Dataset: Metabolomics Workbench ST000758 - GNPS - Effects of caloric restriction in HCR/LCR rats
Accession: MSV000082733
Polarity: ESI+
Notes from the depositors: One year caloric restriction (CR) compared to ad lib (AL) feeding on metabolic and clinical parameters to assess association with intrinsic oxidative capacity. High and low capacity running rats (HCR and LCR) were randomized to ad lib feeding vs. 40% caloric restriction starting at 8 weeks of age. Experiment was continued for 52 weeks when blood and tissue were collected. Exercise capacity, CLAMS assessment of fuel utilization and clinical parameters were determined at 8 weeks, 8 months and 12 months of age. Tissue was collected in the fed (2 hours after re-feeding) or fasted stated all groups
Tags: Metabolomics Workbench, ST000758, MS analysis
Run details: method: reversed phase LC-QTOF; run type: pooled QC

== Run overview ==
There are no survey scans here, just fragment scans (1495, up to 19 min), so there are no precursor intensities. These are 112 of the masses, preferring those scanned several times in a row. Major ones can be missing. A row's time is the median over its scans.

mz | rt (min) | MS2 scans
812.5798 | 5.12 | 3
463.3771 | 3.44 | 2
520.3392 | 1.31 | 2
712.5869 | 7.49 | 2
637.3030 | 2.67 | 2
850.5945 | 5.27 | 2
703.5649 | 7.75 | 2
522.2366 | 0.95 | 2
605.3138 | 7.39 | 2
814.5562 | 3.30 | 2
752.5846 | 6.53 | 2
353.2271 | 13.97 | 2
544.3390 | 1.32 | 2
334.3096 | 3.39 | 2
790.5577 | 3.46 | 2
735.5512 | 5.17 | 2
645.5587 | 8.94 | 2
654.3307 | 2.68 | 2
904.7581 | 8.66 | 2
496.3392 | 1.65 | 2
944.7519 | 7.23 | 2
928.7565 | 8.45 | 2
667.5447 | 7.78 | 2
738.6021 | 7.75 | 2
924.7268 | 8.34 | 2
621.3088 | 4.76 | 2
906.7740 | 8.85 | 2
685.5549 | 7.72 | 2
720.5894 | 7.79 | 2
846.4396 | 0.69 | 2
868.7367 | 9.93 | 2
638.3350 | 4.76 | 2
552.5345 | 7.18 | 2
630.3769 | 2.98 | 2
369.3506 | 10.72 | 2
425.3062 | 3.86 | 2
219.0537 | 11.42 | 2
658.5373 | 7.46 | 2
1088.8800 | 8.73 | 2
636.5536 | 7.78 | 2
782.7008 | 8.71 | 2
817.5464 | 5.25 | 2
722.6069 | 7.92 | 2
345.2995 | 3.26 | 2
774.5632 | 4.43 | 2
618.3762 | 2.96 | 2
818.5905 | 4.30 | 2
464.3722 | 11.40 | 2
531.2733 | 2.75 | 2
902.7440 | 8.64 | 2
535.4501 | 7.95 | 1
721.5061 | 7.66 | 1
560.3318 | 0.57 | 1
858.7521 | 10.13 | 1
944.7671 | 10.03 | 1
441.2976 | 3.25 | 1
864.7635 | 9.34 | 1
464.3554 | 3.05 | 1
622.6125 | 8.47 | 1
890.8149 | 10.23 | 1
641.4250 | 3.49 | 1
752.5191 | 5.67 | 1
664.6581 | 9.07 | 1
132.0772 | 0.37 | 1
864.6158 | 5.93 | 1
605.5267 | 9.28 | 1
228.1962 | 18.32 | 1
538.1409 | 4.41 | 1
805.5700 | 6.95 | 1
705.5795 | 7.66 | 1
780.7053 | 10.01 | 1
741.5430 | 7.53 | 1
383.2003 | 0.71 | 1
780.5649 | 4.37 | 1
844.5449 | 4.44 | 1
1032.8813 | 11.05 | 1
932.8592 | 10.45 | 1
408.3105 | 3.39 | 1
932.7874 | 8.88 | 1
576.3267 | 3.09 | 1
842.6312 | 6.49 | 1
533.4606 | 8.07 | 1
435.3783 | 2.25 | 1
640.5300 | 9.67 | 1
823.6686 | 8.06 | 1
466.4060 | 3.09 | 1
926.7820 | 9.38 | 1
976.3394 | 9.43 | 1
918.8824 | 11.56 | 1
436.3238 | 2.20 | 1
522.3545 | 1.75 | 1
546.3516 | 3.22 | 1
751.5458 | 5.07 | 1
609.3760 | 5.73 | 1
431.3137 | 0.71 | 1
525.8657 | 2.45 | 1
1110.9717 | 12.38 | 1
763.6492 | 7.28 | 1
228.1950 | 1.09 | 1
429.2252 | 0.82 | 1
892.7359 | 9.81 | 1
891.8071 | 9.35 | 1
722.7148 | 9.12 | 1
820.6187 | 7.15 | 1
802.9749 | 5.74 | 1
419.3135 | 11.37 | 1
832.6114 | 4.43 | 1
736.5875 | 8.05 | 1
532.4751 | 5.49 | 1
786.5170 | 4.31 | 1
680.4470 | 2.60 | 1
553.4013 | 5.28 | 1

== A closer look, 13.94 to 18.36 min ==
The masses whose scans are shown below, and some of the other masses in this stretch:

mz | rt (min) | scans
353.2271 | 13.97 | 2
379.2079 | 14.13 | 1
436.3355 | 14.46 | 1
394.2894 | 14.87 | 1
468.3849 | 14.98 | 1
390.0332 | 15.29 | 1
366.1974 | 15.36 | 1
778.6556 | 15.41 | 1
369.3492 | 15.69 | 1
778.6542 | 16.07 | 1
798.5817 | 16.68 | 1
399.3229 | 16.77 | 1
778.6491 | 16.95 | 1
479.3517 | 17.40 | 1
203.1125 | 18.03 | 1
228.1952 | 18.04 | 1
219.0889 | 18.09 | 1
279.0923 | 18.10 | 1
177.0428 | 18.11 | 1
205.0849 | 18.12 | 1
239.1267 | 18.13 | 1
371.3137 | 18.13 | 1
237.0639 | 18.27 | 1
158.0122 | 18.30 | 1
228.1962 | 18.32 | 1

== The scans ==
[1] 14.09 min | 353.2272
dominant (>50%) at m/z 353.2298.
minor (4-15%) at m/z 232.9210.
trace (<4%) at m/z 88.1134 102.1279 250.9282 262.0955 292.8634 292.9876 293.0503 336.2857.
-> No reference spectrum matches. No formula scored well. Fragments with one fitting formula: 102.1279 C6H16N+.

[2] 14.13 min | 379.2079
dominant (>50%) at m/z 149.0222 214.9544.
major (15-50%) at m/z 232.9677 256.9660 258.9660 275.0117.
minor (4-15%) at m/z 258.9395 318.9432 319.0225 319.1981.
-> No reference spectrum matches. No formula scored well.

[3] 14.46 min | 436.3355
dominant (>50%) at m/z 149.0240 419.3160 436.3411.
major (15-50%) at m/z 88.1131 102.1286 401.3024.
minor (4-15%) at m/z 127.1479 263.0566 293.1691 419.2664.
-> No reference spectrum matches. No formula scored well. Fragments with one fitting formula: 127.1479 C9H19+, 102.1286 C6H16N+, 88.1131 C5H14N+.

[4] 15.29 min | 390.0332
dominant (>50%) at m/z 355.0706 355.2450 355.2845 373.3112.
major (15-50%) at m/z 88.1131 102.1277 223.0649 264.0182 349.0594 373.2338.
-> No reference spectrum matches. No formula scored well. Fragments with one fitting formula: 102.1277 C6H16N+, 88.1131 C5H14N+.

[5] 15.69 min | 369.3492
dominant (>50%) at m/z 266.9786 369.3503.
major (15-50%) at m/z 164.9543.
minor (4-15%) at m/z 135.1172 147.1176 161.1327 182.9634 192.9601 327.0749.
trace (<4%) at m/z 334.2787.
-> Best ion formula, uncertain: C27H45+. The call may need more than this one scan.

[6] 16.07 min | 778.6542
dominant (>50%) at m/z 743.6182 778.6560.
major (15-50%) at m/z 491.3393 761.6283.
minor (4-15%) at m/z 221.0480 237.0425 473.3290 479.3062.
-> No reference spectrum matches. No formula scored well. Precursor loses NH3 to 761.6283, H2O + NH3 to 743.6182.

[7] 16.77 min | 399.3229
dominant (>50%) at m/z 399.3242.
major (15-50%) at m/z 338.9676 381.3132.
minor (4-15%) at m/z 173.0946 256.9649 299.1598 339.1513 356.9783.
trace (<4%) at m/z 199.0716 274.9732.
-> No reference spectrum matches. No formula scored well. Precursor loses H2O to 381.3132.

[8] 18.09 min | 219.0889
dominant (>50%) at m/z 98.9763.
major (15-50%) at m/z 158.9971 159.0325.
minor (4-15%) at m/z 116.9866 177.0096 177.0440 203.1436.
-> Likely metal adduct ion. Confidence 0.71.

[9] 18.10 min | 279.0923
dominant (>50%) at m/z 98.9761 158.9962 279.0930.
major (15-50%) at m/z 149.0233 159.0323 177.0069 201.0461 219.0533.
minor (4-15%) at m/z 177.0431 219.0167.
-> Composition C18H16OP+; not identified further. Much of the strong signal is not assigned to this ion.

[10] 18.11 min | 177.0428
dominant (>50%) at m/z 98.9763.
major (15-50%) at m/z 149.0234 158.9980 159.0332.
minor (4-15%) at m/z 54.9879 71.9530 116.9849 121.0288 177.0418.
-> Likely metal adduct ion. Confidence 0.84.

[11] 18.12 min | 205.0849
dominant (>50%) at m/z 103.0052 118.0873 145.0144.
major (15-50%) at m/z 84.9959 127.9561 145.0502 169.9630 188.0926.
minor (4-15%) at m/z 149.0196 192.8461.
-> Best ion formula, uncertain: C12H13O3+. The call may need more than this one scan. Much of the strong signal is not assigned to this ion.

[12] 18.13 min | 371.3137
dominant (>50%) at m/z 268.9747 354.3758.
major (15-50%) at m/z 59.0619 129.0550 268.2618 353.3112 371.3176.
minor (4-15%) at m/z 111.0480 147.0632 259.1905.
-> Composition C22H43O4+; not identified further. This scan alone may not settle the call.

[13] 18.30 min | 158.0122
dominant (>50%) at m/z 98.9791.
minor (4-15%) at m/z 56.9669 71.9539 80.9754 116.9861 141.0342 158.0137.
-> Likely inorganic or metal-containing ion. Confidence 0.80.

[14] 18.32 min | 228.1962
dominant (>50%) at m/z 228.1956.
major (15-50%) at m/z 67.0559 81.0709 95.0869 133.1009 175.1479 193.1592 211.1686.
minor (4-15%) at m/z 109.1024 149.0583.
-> Composition C13H26NO2+; not identified further. Confidence 1.00.
Annotated peaks:
228.1956 C13H26NO2+ (precursor)
211.1686 C13H23O2+ loss of NH3
193.1592 C13H21O+ loss of H2O + NH3
175.1479 C13H19+ loss of 2 H2O + NH3
133.1009 C10H13+
81.0709 C6H9+

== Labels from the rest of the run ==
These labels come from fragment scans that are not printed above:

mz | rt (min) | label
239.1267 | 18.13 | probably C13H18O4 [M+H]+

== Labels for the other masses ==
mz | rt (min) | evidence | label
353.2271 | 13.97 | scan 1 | unlabelled
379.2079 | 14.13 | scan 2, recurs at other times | unlabelled (perhaps background, or a peak's tail)
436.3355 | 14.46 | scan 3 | unlabelled
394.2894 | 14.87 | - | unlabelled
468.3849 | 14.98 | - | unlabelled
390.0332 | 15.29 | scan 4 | unlabelled
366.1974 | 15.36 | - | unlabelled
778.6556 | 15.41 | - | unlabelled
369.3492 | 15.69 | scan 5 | tentatively C27H45+
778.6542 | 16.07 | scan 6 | unlabelled
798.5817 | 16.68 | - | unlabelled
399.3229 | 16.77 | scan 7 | unlabelled
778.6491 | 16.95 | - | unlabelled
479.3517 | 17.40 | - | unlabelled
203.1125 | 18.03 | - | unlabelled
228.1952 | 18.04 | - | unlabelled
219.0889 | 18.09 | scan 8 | probably a metal adduct ion
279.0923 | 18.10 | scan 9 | probably C18H16OP+ (the spectrum may be mixed)
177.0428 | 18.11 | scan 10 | probably a metal adduct ion
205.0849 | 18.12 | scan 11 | tentatively C12H13O3+ (the spectrum may be mixed)
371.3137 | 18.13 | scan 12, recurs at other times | probably C22H43O4+ (perhaps background, or a peak's tail)
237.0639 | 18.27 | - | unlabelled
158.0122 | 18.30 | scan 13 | probably an inorganic or metal-containing ion
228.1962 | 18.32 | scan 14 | C13H26NO2+